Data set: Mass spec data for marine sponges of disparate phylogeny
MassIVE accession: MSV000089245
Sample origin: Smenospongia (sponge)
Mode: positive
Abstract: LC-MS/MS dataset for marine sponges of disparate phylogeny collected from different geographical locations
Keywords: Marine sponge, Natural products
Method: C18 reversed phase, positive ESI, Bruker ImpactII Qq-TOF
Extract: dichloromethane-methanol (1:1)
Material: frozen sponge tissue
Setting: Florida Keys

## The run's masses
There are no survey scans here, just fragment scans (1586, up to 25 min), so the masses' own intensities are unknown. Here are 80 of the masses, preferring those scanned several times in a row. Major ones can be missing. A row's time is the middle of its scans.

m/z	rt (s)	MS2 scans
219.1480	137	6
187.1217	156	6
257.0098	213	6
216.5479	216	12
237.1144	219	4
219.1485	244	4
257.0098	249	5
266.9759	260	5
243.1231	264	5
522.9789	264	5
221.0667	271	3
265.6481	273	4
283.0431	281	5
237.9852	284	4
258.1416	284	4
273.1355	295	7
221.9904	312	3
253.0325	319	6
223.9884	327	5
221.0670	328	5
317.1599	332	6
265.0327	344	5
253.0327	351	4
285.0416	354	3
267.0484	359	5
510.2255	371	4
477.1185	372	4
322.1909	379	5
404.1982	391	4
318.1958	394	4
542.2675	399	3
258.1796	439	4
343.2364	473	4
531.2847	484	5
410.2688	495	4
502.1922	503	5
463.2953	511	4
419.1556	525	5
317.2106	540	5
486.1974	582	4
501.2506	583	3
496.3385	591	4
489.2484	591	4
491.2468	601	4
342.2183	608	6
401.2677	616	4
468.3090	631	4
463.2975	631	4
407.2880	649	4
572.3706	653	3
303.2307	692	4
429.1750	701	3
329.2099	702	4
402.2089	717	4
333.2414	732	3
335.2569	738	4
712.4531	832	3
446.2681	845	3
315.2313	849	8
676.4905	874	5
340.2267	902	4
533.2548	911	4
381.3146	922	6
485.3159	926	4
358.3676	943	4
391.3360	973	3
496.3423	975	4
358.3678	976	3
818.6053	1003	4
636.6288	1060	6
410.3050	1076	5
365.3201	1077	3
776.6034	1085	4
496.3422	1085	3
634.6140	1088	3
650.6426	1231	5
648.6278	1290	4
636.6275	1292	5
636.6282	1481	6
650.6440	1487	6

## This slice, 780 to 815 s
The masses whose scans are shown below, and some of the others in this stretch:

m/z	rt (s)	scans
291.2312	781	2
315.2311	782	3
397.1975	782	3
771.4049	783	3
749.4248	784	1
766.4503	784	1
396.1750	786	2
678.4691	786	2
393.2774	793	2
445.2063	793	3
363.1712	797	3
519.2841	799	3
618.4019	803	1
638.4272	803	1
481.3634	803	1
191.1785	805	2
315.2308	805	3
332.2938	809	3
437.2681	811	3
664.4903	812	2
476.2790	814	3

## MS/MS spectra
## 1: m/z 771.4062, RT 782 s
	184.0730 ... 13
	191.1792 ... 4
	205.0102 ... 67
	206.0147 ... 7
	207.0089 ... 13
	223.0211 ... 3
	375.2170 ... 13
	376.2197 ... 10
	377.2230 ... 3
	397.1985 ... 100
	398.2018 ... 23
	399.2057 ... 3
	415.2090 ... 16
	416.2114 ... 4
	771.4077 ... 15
C44H60NaO10+; most likely C22H30O5 as [2M+Na]+. No structure assigned. Another ion of the same compound would help confirm this. Estimated probability 0.91.
Annotated peaks: m/z 205.0102 C8H6NaO5+; m/z 375.2170 C22H31O5+; m/z 376.2197 C20H33NaO5+•; m/z 771.4077 precursor

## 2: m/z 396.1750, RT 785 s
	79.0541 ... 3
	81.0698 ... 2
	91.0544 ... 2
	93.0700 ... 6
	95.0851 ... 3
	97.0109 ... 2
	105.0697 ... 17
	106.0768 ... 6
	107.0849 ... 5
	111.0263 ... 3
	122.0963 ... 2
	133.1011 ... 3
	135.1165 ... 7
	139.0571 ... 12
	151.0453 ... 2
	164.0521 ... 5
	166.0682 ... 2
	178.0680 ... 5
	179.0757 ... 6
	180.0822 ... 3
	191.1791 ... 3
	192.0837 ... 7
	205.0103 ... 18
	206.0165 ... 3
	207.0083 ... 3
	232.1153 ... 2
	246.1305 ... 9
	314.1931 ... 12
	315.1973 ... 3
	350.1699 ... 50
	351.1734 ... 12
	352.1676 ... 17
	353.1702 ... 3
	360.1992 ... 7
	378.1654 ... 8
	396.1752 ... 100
Mass differences fit H2O to 378.1654, HCl to 360.1992, CH2O2 to 350.1699. Low-mass fragments fit 135.1165 C10H15+, 133.1011 C10H13+, 107.0849 C8H11+, 105.0697 C8H9+, 95.0851 C7H11+, 93.0700 C7H9+, 81.0698 C6H9+, 79.0541 C6H7+. No confident formula. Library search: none.

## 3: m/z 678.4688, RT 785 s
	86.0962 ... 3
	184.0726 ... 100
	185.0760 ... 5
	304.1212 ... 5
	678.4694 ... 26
Composition C35H69NO9P+; not identified further. Estimated probability 0.98. Likely class: Glycerophospholipids.
Annotated peaks: m/z 184.0726 C5H15NO4P+; m/z 678.4694 precursor

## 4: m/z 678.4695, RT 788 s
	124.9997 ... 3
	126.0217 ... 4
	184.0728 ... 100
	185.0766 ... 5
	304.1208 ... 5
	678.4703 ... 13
Composition C35H69NO9P+; not identified further. Estimated probability 0.98. Likely class: Glycerophospholipids.
Annotated peaks: m/z 184.0728 C5H15NO4P+; m/z 678.4703 precursor

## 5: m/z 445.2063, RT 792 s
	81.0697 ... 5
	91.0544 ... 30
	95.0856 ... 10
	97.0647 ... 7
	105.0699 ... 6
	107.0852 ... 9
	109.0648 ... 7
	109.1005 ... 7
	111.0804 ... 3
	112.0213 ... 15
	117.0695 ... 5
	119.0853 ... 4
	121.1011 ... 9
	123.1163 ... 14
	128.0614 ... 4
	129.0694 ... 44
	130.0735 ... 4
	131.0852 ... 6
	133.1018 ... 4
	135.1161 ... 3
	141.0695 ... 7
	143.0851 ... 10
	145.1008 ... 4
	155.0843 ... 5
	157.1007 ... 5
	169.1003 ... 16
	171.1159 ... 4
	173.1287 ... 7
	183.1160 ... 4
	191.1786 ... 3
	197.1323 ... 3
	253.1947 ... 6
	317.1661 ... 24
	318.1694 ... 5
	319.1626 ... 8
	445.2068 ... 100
Tentatively Conulothiazole C, CC(=CC(C)CC(C)CCC(=CCl)Cc1ccccc1)C(=O)NC(C)c1nccs1 (C25H33ClN2OS, [M+H]+). Estimated probability 0.59.
Ranked candidates for C25H33ClN2OS [M+H]+: Conulothiazole C, CC(=CC(C)CC(C)CCC(=CCl)Cc1ccccc1)C(=O)NC(C)c1nccs1: 59%; not listed: 41%
Annotated peaks: m/z 81.0697 C6H9+; m/z 91.0544 C7H7+; m/z 95.0856 C7H11+; m/z 97.0647 C6H9O+; m/z 105.0699 C8H9+; m/z 107.0852 C8H11+; m/z 109.0648 C7H9O+; m/z 109.1005 C8H13+; m/z 111.0804 C7H11O+; m/z 112.0213 C5H6NS+; m/z 117.0695 C9H9+; m/z 119.0853 C9H11+; m/z 121.1011 C9H13+; m/z 123.1163 C9H15+; m/z 129.0694 C10H9+; m/z 131.0852 C10H11+; m/z 135.1161 C10H15+; m/z 141.0695 C11H9+; m/z 143.0851 C11H11+; m/z 145.1008 C11H13+; m/z 155.0843 C12H11+; m/z 157.1007 C12H13+; m/z 169.1003 C13H13+; m/z 171.1159 C13H15+; m/z 183.1160 C14H15+; m/z 197.1323 C15H17+; m/z 253.1947 C19H25+; m/z 445.2068 precursor

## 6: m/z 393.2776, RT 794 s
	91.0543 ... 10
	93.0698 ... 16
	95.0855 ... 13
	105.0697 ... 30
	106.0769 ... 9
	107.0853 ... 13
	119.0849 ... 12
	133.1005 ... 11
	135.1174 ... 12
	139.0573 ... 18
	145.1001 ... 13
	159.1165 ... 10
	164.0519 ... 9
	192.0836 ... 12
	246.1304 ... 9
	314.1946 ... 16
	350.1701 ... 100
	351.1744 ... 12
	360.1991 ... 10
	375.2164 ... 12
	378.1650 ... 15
Tentative composition C25H38NaO2+. Another ion of the same compound would help confirm this. Some main peaks are unassigned, so the spectrum may be mixed.

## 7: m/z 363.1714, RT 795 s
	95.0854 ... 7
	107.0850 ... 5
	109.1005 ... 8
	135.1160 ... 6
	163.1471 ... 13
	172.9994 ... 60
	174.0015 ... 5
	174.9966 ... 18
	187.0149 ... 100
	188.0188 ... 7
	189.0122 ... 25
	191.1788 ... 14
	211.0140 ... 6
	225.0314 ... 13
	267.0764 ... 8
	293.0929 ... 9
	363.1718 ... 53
Composition C21H28ClO3+; not identified further. Estimated probability 0.93.
Annotated peaks: m/z 95.0854 C7H11+; m/z 107.0850 C8H11+; m/z 109.1005 C8H13+; m/z 135.1160 C10H15+; m/z 163.1471 C12H19+; m/z 172.9994 C7H6ClO3+; m/z 187.0149 C8H8ClO3+; m/z 211.0140 C10H8ClO3+; m/z 225.0314 C11H10ClO3+; m/z 267.0764 C14H16ClO3+; m/z 293.0929 C16H18ClO3+; m/z 363.1718 precursor

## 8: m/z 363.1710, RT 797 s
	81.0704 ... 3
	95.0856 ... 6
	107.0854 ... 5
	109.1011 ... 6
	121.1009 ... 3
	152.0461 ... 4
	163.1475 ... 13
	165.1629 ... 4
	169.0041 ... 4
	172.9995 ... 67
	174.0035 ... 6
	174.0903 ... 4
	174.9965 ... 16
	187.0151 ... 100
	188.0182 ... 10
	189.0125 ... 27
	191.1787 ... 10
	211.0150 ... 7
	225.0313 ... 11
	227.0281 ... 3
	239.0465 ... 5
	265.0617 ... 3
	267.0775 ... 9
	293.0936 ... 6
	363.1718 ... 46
Composition C21H28ClO3+; not identified further. Estimated probability 0.93.
Annotated peaks: m/z 95.0856 C7H11+; m/z 107.0854 C8H11+; m/z 109.1011 C8H13+; m/z 163.1475 C12H19+; m/z 172.9995 C7H6ClO3+; m/z 187.0151 C8H8ClO3+; m/z 211.0150 C10H8ClO3+; m/z 225.0313 C11H10ClO3+; m/z 239.0465 C12H12ClO3+; m/z 267.0775 C14H16ClO3+; m/z 293.0936 C16H18ClO3+; m/z 363.1718 precursor

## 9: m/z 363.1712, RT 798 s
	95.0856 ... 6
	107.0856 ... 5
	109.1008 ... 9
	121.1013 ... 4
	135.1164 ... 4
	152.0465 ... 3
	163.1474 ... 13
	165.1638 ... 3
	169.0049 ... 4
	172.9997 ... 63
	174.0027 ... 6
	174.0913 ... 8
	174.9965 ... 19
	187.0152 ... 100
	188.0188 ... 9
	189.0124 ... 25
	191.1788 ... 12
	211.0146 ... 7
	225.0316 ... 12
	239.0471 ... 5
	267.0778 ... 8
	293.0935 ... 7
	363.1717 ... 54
Composition C21H28ClO3+; not identified further. Estimated probability 0.93.
Annotated peaks: m/z 95.0856 C7H11+; m/z 107.0856 C8H11+; m/z 109.1008 C8H13+; m/z 121.1013 C9H13+; m/z 163.1474 C12H19+; m/z 172.9997 C7H6ClO3+; m/z 187.0152 C8H8ClO3+; m/z 211.0146 C10H8ClO3+; m/z 225.0316 C11H10ClO3+; m/z 239.0471 C12H12ClO3+; m/z 267.0778 C14H16ClO3+; m/z 293.0935 C16H18ClO3+; m/z 363.1717 precursor

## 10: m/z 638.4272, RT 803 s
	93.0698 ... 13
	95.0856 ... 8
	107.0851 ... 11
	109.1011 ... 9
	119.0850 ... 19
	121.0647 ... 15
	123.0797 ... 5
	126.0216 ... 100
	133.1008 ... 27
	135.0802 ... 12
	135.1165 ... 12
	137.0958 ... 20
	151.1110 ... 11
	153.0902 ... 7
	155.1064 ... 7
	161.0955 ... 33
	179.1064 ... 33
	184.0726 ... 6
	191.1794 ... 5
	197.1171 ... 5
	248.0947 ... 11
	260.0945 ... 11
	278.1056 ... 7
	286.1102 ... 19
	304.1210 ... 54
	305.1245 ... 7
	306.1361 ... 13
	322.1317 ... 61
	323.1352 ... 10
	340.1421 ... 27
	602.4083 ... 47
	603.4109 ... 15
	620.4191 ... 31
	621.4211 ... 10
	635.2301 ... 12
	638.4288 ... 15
Low-mass fragments fit 155.1064 C9H15O2+, 137.0958 C9H13O+, 135.1165 C10H15+, 135.0802 C9H11O+, 133.1008 C10H13+, 121.0647 C8H9O+, 119.0850 C9H11+, 109.1011 C8H13+, 107.0851 C8H11+, 95.0856 C7H11+, 93.0698 C7H9+. No confident formula. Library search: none.

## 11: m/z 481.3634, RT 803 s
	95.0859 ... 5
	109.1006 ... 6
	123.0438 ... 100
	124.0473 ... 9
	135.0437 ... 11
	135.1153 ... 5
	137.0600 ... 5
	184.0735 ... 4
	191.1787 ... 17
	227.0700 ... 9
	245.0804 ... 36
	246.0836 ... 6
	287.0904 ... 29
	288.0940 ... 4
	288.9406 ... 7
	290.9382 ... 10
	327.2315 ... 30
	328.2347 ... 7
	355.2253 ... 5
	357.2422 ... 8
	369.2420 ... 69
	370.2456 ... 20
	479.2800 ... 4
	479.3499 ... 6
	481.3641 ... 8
Low-mass fragments fit 123.0438 C7H7O2+, 109.1006 C8H13+. No confident formula. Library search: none.

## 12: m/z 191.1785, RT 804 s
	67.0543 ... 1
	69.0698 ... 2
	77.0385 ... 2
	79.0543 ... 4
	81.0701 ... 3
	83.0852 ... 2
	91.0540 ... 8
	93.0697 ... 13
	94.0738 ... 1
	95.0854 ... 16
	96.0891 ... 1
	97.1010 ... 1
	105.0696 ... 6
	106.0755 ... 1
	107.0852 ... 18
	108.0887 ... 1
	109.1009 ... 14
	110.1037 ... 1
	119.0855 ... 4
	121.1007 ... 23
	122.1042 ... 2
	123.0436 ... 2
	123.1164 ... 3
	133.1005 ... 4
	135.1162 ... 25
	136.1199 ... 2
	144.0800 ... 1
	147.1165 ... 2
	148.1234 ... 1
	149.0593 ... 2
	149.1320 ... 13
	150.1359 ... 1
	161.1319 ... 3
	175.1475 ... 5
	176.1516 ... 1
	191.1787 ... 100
Composition C14H23+; not identified further. Estimated probability 1.00.
Annotated peaks: m/z 67.0543 C5H7+; m/z 69.0698 C5H9+; m/z 77.0385 C6H5+; m/z 79.0543 C6H7+; m/z 81.0701 C6H9+; m/z 83.0852 C6H11+; m/z 91.0540 C7H7+; m/z 93.0697 C7H9+; m/z 95.0854 C7H11+; m/z 97.1010 C7H13+; m/z 105.0696 C8H9+; m/z 107.0852 C8H11+; m/z 109.1009 C8H13+; m/z 119.0855 C9H11+; m/z 121.1007 C9H13+; m/z 123.1164 C9H15+; m/z 133.1005 C10H13+; m/z 135.1162 C10H15+; m/z 147.1165 C11H15+; m/z 149.1320 C11H17+; m/z 161.1319 C12H17+; m/z 175.1475 C13H19+

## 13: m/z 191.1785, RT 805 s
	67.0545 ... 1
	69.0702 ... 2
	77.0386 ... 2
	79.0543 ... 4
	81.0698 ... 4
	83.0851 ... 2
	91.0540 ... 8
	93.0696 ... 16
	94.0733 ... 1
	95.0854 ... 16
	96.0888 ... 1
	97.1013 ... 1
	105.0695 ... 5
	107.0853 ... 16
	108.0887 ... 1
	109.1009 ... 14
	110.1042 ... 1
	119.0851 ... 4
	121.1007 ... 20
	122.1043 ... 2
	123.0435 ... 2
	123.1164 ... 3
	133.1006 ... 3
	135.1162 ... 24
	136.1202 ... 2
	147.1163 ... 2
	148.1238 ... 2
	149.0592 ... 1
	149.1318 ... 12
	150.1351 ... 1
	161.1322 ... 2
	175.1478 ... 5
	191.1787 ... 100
Composition C14H23+; not identified further. Estimated probability 1.00.
Annotated peaks: m/z 67.0545 C5H7+; m/z 69.0702 C5H9+; m/z 77.0386 C6H5+; m/z 79.0543 C6H7+; m/z 81.0698 C6H9+; m/z 83.0851 C6H11+; m/z 91.0540 C7H7+; m/z 93.0696 C7H9+; m/z 95.0854 C7H11+; m/z 97.1013 C7H13+; m/z 105.0695 C8H9+; m/z 107.0853 C8H11+; m/z 109.1009 C8H13+; m/z 119.0851 C9H11+; m/z 121.1007 C9H13+; m/z 123.1164 C9H15+; m/z 133.1006 C10H13+; m/z 135.1162 C10H15+; m/z 147.1163 C11H15+; m/z 149.1318 C11H17+; m/z 161.1322 C12H17+; m/z 175.1478 C13H19+

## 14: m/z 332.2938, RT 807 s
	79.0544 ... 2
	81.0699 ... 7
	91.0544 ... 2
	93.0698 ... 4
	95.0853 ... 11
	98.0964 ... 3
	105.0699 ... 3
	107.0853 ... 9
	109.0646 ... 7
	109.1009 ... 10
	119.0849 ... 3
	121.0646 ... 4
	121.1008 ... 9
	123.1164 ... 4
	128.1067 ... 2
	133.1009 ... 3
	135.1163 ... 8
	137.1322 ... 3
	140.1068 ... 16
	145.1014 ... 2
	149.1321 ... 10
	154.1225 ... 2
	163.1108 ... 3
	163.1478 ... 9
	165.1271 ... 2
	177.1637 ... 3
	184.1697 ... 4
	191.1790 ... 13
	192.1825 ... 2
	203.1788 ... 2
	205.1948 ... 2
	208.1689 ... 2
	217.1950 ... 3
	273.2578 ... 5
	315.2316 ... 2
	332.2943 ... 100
C22H38NO+; most likely C22H37NO as [M+H]+. No structure assigned. Estimated probability 0.75.
Ranked candidates for C22H37NO [M+H]+: CC(=O)NCC=C(C)CCC=C(C)CCC=C(C)CCC=C(C)C: 22%; not listed: 78%
Annotated peaks: m/z 79.0544 C6H7+; m/z 81.0699 C6H9+; m/z 91.0544 C7H7+; m/z 93.0698 C7H9+; m/z 95.0853 C7H11+; m/z 98.0964 C6H12N+; m/z 105.0699 C8H9+; m/z 107.0853 C8H11+; m/z 109.0646 C7H9O+; m/z 109.1009 C8H13+; m/z 119.0849 C9H11+; m/z 121.0646 C8H9O+; m/z 121.1008 C9H13+; m/z 123.1164 C9H15+; m/z 128.1067 C7H14NO+; m/z 133.1009 C10H13+; m/z 135.1163 C10H15+; m/z 137.1322 C10H17+; m/z 140.1068 C8H14NO+; m/z 145.1014 C11H13+; m/z 149.1321 C11H17+; m/z 154.1225 C9H16NO+; m/z 163.1108 C11H15O+; m/z 163.1478 C12H19+; m/z 165.1271 C11H17O+; m/z 177.1637 C13H21+; m/z 184.1697 C11H22NO+; m/z 203.1788 C15H23+; m/z 205.1948 C15H25+; m/z 208.1689 C13H22NO+; m/z 217.1950 C16H25+; m/z 273.2578 C20H33+; m/z 332.2943 precursor

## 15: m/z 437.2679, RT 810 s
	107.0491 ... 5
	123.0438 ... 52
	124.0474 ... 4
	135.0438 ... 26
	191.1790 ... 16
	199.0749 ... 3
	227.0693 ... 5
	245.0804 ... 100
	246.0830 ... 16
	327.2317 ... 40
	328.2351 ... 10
Tentative composition C28H37O4+. Estimated probability 0.51.
Annotated peaks: m/z 107.0491 C7H7O+; m/z 123.0438 C7H7O2+; m/z 135.0438 C8H7O2+; m/z 227.0693 C14H11O3+; m/z 245.0804 C14H13O4+; m/z 327.2317 C22H31O2+

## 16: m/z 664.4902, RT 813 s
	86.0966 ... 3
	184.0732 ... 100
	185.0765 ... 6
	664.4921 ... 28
phosphatidylcholine; PC 27:0; C35H70NO8P; [M+H]+.
Annotated peaks: m/z 184.0732 C5H15NO4P+; m/z 664.4921 precursor

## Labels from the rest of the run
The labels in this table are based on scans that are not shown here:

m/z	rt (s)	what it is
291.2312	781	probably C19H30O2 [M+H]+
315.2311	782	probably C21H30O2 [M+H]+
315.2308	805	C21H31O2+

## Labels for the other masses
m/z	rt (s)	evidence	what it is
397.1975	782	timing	probably [M+Na]+ of the molecule that gives 771.4049 (C22H30O5)
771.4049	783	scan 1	probably C22H30O5 [2M+Na]+
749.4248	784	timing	probably [2M+H]+ of the molecule that gives 771.4049 (C22H30O5)
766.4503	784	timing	probably [2M+NH4]+ of the molecule that gives 771.4049 (C22H30O5)
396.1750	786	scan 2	no label
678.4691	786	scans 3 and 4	C35H69NO9P+
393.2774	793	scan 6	tentatively C25H38NaO2+ (the spectrum may be mixed)
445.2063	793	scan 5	tentatively Conulothiazole C, C25H33ClN2OS [M+H]+
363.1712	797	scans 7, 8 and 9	C21H28ClO3+
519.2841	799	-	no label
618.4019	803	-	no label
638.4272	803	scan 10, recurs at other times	no label (perhaps background, or a peak's tail)
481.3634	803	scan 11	no label
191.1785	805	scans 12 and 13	C14H23+
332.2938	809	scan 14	probably C22H37NO [M+H]+
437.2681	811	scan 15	tentatively C28H37O4+
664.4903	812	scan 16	PC 27:0, C35H70NO8P [M+H]+
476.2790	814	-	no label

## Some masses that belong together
- At 783 s, 4 masses probably come from one molecule, C22H30O5: 771.4049 [2M+Na]+, 397.1975 [M+Na]+, 749.4248 [2M+H]+ and 766.4503 [2M+NH4]+.